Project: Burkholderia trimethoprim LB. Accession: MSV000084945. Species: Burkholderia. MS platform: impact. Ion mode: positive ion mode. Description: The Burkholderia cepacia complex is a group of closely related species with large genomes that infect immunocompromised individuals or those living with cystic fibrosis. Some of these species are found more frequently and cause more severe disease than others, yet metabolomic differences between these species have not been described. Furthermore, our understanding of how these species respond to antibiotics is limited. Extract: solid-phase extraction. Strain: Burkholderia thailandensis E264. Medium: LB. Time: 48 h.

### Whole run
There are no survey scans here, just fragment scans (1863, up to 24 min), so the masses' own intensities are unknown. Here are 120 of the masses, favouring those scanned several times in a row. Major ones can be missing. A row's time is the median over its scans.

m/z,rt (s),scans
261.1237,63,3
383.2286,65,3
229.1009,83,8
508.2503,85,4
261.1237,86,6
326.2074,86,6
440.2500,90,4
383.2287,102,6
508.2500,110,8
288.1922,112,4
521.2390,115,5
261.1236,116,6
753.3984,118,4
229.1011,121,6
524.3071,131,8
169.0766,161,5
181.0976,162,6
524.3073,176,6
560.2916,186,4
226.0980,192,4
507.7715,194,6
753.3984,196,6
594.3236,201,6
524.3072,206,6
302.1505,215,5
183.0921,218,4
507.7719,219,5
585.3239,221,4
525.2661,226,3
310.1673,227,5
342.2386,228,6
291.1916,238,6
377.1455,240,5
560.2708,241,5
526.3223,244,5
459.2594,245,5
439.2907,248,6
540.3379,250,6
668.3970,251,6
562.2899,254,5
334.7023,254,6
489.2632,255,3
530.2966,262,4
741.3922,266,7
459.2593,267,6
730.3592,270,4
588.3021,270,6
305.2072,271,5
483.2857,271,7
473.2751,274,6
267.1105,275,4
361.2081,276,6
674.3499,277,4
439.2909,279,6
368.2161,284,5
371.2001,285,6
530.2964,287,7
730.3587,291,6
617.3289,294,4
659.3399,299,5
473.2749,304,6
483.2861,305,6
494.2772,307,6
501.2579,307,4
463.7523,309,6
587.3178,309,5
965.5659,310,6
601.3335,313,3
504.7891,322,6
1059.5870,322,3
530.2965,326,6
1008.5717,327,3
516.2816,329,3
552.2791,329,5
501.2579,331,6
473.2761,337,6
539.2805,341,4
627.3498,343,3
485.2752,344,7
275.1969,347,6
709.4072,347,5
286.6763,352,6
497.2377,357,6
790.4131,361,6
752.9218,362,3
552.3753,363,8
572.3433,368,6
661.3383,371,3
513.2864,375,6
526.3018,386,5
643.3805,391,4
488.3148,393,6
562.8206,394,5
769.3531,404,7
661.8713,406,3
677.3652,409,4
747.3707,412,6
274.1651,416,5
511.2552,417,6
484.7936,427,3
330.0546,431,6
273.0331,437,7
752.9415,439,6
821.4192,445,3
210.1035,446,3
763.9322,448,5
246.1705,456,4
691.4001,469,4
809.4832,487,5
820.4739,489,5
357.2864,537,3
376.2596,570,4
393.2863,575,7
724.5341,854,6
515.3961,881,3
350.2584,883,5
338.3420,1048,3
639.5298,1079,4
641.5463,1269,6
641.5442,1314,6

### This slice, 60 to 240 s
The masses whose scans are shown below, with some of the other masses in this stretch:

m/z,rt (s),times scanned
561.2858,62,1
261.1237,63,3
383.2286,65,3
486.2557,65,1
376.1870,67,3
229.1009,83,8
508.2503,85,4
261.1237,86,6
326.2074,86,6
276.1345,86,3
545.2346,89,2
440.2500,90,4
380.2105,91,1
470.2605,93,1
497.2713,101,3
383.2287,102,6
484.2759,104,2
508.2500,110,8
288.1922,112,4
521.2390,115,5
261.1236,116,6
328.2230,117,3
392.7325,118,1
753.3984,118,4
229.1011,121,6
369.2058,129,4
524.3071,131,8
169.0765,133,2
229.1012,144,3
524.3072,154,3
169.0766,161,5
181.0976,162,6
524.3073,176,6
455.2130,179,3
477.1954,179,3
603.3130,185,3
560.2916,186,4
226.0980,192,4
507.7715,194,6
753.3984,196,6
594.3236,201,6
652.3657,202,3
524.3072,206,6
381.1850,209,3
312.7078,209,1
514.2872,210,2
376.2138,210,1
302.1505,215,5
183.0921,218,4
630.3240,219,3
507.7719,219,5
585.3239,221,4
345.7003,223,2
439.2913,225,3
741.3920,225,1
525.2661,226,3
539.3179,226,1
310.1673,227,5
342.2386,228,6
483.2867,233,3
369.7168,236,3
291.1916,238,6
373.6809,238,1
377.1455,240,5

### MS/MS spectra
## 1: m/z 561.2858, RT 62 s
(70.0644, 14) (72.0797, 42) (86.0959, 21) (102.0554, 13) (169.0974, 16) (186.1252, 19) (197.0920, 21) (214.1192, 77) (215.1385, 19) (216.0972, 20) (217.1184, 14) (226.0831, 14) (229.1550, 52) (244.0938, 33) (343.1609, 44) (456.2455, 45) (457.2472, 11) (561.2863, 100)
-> By mass alone: 102.0554 C4H8NO2+, 86.0959 C5H12N+. Commonly read as 86.0959 (leucine or isoleucine immonium), though other structures fit. Formula: undetermined. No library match.

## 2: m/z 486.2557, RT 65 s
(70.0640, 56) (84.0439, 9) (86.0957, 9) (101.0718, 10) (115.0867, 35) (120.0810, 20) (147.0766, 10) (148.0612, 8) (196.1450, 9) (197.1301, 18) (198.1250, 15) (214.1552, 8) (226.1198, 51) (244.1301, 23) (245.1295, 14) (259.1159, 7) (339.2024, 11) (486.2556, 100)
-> Likely formula C21H35N5O8 ([M+H]+, ion C21H36N5O8+).
Chance of each structure for C21H35N5O8 [M+H]+: CC(C)CC(NC(=O)C(CCC(N)=O)NC(=O)C1CCCN1)C(=O)NC(CCC(=O)O)C(=O)O (in silico) (8%) | CCC(C)C(NC(=O)C(CCC(N)=O)NC(=O)C1CCCN1)C(=O)NC(CCC(=O)O)C(=O)O (in silico) (6%) | something else (86%)
Annotated peaks: 486.2556 = precursor | 259.1159 = C7H19N2O8+ | 245.1295 = C14H17N2O2+ | 244.1301 = C10H18N3O4+ | 226.1198 = C10H16N3O3+ | 214.1552 = C10H20N3O2+ | 198.1250 = C9H16N3O2+ | 197.1301 = C10H17N2O2+ | 196.1450 = C10H18N3O+ | 148.0612 = C5H10NO4+ | 147.0766 = C5H11N2O3+ | 115.0867 = C5H11N2O+ | 101.0718 = C4H9N2O+ | 84.0439 = C4H6NO+

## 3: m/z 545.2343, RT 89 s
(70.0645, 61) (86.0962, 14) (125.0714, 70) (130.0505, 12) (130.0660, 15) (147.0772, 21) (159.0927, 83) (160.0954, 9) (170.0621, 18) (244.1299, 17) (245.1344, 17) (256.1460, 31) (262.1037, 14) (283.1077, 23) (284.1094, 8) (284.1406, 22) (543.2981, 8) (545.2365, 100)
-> Likely formula C25H32N6O8 ([M+H]+, ion C25H33N6O8+). This scan alone may not settle the call.
Chance of each structure for C25H32N6O8 [M+H]+: NC(=O)CCC(NC(=O)C(CC(=O)O)NC(=O)C(Cc1c[nH]c2ccccc12)NC(=O)C1CCCN1)C(=O)O (in silico) (19%) | something else (81%)
Annotated peaks: 545.2365 = precursor | 284.1406 = C16H18N3O2+ | 262.1037 = C9H16N3O6+ | 256.1460 = C15H18N3O+ | 245.1344 = C19H17+ | 244.1299 = C10H18N3O4+ | 159.0927 = C10H11N2+ | 147.0772 = C5H11N2O3+ | 130.0660 = C9H8N+ | 130.0505 = C5H8NO3+ | 125.0714 = C6H9N2O+ | 86.0962 = C5H12N+ | 70.0645 = C4H8N+

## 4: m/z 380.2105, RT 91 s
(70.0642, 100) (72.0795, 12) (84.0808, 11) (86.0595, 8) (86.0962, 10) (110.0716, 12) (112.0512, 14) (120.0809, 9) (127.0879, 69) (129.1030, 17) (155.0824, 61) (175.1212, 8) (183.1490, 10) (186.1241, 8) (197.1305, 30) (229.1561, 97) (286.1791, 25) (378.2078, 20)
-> By mass alone: 155.0824 C7H11N2O2+, 129.1030 C6H13N2O+, 110.0716 C5H8N3+, 86.0962 C5H12N+, 84.0808 C5H10N+. Formula: undetermined. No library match.

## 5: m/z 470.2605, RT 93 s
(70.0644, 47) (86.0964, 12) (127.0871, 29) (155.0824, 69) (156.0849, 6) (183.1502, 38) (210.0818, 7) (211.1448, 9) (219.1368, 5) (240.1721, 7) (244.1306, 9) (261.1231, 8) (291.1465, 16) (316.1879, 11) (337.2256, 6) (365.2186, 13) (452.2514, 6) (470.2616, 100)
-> Likely formula C21H35N5O7 ([M+H]+, ion C21H36N5O7+). Class: Polypeptides.
Chance of each structure for C21H35N5O7 [M+H]+: CCC(C)C(NC(=O)C1CCCN1C(=O)CNC(=O)C1CCCN1)C(=O)NC(CO)C(=O)O (in silico) (8%) | CCC(C)C(NC(=O)C1CCCN1C(=O)C1CCCN1C(=O)CN)C(=O)NC(CO)C(=O)O (in silico) (3%) | something else (89%)
Annotated peaks: 470.2616 = precursor | 452.2514 = C21H34N5O6+ (H2O lost) | 365.2186 = C18H29N4O4+ | 337.2256 = C17H29N4O3+ | 316.1879 = C14H26N3O5+ | 291.1465 = C14H19N4O3+ | 244.1306 = C10H18N3O4+ | 240.1721 = C12H22N3O2+ | 211.1448 = C11H19N2O2+ | 155.0824 = C7H11N2O2+ | 127.0871 = C6H11N2O+ | 86.0964 = C5H12N+ | 70.0644 = C4H8N+

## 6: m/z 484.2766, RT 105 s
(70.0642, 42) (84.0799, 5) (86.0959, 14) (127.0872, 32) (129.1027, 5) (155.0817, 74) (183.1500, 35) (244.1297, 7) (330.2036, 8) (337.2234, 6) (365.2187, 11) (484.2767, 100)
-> By mass alone: 129.1027 C6H13N2O+, 127.0872 C6H11N2O+, 86.0959 C5H12N+. Commonly read as 86.0959 (leucine or isoleucine immonium), though other structures fit. Formula: undetermined. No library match.

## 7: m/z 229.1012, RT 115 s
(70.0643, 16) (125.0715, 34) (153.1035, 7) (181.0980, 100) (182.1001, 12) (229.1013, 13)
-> [M+H]+ of C10H16N2O2S; a weak lead is cyclo(methionylpropyl), CSCCC1NC(=O)C2CCCN2C1=O or something close to it.
Annotated peaks: 229.1013 = precursor | 181.0980 = C9H13N2O2+ (CH4S lost) | 153.1035 = C8H13N2O+ (C2H4OS lost) | 125.0715 = C6H9N2O+

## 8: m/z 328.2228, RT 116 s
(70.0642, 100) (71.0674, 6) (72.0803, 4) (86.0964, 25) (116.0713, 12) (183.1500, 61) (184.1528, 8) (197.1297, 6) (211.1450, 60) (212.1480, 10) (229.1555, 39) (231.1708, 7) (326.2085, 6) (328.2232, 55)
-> The ion is C16H30N3O4+.
Annotated peaks: 328.2232 = precursor | 231.1708 = C11H23N2O3+ (C5H7NO lost) | 229.1555 = C11H21N2O3+ (C5H9NO lost) | 211.1450 = C11H19N2O2+ | 197.1297 = C10H17N2O2+ | 116.0713 = C5H10NO2+ | 86.0964 = C5H12N+ | 72.0803 = C4H10N+

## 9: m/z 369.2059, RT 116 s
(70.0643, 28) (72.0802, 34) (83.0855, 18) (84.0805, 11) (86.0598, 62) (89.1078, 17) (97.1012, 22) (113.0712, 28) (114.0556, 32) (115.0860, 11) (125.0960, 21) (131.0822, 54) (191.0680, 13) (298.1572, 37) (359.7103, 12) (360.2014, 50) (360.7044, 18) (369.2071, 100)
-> By mass alone: 131.0822 C5H11N2O2+, 114.0556 C5H8NO2+, 113.0712 C5H9N2O+, 97.1012 C7H13+, 89.1078 C4H13N2+, 86.0598 C4H8NO+, 84.0805 C5H10N+, 83.0855 C6H11+. Commonly read as 84.0805 (lysine or pipecolate immonium), though other structures fit. Formula: undetermined. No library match.

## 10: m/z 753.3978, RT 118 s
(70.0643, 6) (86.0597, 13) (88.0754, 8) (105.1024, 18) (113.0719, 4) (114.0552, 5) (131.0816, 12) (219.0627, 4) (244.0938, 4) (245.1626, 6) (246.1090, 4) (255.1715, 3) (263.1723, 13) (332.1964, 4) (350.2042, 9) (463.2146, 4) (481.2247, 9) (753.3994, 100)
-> By mass alone: 131.0816 C5H11N2O2+, 114.0552 C5H8NO2+, 113.0719 C5H9N2O+, 105.1024 C4H13N2O+, 88.0754 C4H10NO+, 86.0597 C4H8NO+. Formula: undetermined. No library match.

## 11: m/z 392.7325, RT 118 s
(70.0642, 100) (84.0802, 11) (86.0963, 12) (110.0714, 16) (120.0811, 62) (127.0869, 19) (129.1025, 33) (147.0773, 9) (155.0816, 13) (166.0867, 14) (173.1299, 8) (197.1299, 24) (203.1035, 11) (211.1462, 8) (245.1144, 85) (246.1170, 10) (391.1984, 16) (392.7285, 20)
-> By mass alone: 147.0773 C5H11N2O3+, 110.0714 C5H8N3+, 86.0963 C5H12N+. Commonly read as 110.0714 (histidine immonium), though other structures fit. Formula: undetermined. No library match.

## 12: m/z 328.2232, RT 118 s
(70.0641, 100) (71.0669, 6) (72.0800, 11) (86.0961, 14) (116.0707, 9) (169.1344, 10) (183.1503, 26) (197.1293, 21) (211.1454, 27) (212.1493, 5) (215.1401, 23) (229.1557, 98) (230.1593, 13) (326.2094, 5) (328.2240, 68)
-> The ion is C16H30N3O4+.
Annotated peaks: 328.2240 = precursor | 229.1557 = C11H21N2O3+ (C5H9NO lost) | 215.1401 = C10H19N2O3+ | 211.1454 = C11H19N2O2+ | 197.1293 = C10H17N2O2+ | 169.1344 = C9H17N2O+ | 116.0707 = C5H10NO2+ | 86.0961 = C5H12N+

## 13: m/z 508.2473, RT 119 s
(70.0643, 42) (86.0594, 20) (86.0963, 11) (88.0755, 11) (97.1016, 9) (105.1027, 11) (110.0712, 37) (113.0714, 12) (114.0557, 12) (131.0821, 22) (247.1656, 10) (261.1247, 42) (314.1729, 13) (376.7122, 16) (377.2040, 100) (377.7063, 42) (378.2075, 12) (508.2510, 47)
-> By mass alone: 131.0821 C5H11N2O2+, 114.0557 C5H8NO2+, 113.0714 C5H9N2O+, 110.0712 C5H8N3+, 105.1027 C4H13N2O+, 97.1016 C7H13+, 88.0755 C4H10NO+, 86.0963 C5H12N+. Commonly read as 110.0712 (histidine immonium), though other structures fit. Formula: undetermined. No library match.

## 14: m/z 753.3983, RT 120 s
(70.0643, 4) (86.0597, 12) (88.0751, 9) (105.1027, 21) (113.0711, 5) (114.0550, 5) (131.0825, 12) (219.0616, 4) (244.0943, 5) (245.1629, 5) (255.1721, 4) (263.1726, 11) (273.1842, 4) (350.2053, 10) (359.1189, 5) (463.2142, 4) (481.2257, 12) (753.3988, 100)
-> By mass alone: 114.0550 C5H8NO2+, 113.0711 C5H9N2O+, 105.1027 C4H13N2O+, 86.0597 C4H8NO+. Formula: undetermined. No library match.

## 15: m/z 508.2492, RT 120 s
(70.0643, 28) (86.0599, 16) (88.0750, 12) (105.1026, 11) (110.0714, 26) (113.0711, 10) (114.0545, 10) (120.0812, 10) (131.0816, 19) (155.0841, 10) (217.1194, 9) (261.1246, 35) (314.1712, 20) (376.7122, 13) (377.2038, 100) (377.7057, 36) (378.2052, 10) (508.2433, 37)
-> Ion formula probably C22H34N7O7+. This scan alone may not settle the call.
Annotated peaks: 377.2038 = C15H29N4O7+ | 261.1246 = C14H17N2O3+ | 131.0816 = C5H11N2O2+ | 114.0545 = C5H8NO2+ | 113.0711 = C5H9N2O+ | 110.0714 = C5H8N3+ | 105.1026 = C4H13N2O+ | 86.0599 = C4H8NO+

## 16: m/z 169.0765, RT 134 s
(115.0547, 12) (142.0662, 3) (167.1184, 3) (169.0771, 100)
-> [M+H]+ of C11H8N2; best candidate, uncertain: Norharman, c1ccc2c(c1)[nH]c1cnccc12. Class: Indoles and derivatives.
Chance of each structure for C11H8N2 [M+H]+: Norharman, c1ccc2c(c1)[nH]c1cnccc12 (55%) | 5-Carboline, c1ccc2c(c1)[nH]c1ccncc12 (4%) | something else (41%)
Annotated peaks: 169.0771 = precursor | 142.0662 = C10H8N+ (HCN lost) | 115.0547 = C9H7+ (C2H2N2 lost)

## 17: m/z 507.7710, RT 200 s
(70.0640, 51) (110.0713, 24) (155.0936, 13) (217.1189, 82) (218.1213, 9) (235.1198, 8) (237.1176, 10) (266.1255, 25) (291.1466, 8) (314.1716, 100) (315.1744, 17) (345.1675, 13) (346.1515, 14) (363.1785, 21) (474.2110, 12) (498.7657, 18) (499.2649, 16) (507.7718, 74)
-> By mass alone: 110.0713 C5H8N3+. Commonly read as 110.0713 (histidine immonium), though other structures fit. Formula: undetermined. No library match.

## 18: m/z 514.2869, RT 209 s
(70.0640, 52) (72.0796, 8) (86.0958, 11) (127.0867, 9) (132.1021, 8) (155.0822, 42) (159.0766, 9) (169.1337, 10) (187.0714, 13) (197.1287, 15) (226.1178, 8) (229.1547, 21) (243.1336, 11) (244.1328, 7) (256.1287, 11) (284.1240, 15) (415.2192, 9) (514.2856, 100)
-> By mass alone: 159.0766 C6H11N2O3+, 155.0822 C7H11N2O2+. Formula: undetermined. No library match.

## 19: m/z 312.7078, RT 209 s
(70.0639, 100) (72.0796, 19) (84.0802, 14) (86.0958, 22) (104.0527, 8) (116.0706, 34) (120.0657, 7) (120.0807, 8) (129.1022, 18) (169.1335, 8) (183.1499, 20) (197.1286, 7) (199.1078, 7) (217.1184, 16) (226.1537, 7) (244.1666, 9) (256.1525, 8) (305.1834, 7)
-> Formula: undetermined. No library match.

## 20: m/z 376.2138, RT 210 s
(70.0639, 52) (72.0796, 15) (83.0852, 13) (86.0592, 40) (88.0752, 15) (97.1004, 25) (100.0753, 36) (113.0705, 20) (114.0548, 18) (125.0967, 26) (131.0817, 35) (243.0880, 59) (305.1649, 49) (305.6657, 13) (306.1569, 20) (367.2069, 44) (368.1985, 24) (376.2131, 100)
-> By mass alone: 131.0817 C5H11N2O2+, 125.0967 C8H13O+, 114.0548 C5H8NO2+, 113.0705 C5H9N2O+, 83.0852 C6H11+. Formula: undetermined. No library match.

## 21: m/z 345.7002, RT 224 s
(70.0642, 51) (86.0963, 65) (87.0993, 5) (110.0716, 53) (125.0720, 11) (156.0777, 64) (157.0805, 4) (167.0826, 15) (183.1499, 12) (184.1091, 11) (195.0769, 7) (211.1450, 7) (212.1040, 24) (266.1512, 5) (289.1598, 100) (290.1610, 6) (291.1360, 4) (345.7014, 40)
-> By mass alone: 125.0720 C6H9N2O+, 110.0716 C5H8N3+, 86.0963 C5H12N+. Commonly read as 110.0716 (histidine immonium), 86.0963 (leucine or isoleucine immonium), though other structures fit. Formula: undetermined. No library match.

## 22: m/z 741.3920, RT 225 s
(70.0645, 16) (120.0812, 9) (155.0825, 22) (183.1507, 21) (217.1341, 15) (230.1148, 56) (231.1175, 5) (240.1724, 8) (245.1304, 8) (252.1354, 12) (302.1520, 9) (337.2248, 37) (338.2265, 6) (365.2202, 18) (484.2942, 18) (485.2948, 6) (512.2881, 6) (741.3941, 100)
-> Likely formula C36H52N8O9 ([M+H]+, ion C36H53N8O9+).
Chance of each structure for C36H52N8O9 [M+H]+: CCC(C)C(NC(=O)C1CCCN1C(=O)CNC(=O)C1CCCN1C(=O)C(N)Cc1ccccc1)C(=O)N1CCCC1C(=O)NC(CC(N)=O)C(=O)O (47%) | something else (53%)
Annotated peaks: 741.3941 = precursor | 302.1520 = C16H20N3O3+ | 252.1354 = C12H18N3O3+ | 245.1304 = C14H17N2O2+ | 240.1724 = C12H22N3O2+ | 217.1341 = C13H17N2O+ | 155.0825 = C7H11N2O2+ | 70.0645 = C4H8N+

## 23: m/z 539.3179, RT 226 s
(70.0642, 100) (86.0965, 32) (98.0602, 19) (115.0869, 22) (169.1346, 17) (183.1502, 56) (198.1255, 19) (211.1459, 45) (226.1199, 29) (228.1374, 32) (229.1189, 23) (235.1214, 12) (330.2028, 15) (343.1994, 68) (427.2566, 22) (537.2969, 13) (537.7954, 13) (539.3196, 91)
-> By mass alone: 169.1346 C9H17N2O+, 115.0869 C5H11N2O+, 86.0965 C5H12N+. Commonly read as 86.0965 (leucine or isoleucine immonium), though other structures fit. Formula: undetermined. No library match.

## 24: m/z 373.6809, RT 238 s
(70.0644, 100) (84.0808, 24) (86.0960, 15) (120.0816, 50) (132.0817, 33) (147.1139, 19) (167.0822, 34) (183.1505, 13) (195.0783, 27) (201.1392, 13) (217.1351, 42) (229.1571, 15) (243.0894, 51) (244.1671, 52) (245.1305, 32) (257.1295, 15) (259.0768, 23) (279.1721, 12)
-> By mass alone: 167.0822 C8H11N2O2+, 132.0817 C9H10N+, 86.0960 C5H12N+, 84.0808 C5H10N+. Commonly read as 84.0808 (lysine or pipecolate immonium), though other structures fit. Formula: undetermined. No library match.

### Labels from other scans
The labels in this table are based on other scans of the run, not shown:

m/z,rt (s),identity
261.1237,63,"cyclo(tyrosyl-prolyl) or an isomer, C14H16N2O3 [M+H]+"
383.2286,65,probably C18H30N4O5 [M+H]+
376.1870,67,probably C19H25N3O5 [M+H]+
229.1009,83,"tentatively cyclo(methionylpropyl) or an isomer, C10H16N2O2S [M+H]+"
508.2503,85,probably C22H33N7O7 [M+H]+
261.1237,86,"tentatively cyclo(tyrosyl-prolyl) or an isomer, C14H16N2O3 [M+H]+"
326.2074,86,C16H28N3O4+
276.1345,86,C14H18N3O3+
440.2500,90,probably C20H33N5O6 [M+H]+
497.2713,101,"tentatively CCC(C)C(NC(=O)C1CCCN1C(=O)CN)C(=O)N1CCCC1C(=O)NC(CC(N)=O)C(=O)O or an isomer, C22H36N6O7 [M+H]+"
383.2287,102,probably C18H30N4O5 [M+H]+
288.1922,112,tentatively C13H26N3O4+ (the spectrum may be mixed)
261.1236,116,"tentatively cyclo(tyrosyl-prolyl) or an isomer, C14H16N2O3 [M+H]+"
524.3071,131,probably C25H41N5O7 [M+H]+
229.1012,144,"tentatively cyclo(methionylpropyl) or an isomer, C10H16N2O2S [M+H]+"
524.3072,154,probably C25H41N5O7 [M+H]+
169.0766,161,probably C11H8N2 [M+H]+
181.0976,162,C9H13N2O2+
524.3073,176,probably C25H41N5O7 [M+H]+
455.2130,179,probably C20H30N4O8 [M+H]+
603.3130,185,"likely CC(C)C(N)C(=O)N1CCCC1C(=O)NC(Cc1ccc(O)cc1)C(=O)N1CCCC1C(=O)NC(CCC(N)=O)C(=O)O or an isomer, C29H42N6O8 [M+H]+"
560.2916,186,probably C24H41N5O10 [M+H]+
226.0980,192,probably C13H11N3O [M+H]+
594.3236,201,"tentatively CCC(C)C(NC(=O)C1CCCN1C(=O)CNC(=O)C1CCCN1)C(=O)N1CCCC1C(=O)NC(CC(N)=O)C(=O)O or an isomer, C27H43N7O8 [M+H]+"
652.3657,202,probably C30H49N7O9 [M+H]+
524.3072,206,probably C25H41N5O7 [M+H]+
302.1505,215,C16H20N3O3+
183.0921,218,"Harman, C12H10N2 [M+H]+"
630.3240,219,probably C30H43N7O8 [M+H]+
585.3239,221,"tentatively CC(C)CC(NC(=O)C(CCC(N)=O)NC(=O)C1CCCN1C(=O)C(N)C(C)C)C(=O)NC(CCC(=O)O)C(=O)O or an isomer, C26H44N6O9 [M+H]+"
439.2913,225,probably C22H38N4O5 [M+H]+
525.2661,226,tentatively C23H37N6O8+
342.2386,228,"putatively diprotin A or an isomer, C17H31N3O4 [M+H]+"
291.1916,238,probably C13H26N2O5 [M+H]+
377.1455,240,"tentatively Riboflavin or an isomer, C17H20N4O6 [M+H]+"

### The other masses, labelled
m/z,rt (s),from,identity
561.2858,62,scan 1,unassigned
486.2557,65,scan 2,probably C21H35N5O8 [M+H]+
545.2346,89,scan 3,probably C25H32N6O8 [M+H]+
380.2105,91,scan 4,unassigned
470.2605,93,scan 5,probably C21H35N5O7 [M+H]+
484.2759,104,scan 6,unassigned
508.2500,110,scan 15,tentatively C22H34N7O7+
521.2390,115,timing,probably [2M+H]+ of the molecule that gives 261.1236 (tentatively cyclo(tyrosyl-prolyl) or an isomer)
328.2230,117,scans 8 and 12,C16H30N3O4+
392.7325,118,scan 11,unassigned
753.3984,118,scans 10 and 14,unassigned
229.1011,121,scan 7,"tentatively cyclo(methionylpropyl) or an isomer, C10H16N2O2S [M+H]+"
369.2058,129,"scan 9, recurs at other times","unassigned (perhaps background, or a peak's tail)"
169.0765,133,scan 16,"tentatively Norharman, C11H8N2 [M+H]+"
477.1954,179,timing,probably [M+Na]+ of the molecule that gives 455.2130 (C20H30N4O8)
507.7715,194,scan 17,unassigned
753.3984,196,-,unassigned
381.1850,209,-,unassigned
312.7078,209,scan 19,unassigned
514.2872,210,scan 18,unassigned
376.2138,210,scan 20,unassigned
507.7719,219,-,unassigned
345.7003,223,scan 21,unassigned
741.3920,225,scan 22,probably C36H52N8O9 [M+H]+
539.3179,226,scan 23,unassigned
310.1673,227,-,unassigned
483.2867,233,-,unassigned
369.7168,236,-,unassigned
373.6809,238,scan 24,unassigned

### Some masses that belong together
- At 116 s, 2 masses probably come from one molecule, tentatively cyclo(tyrosyl-prolyl) or an isomer (C14H16N2O3): 261.1236 [M+H]+ and 521.2390 [2M+H]+.
- At 179 s, 2 masses probably come from one molecule, C20H30N4O8: 455.2130 [M+H]+ and 477.1954 [M+Na]+.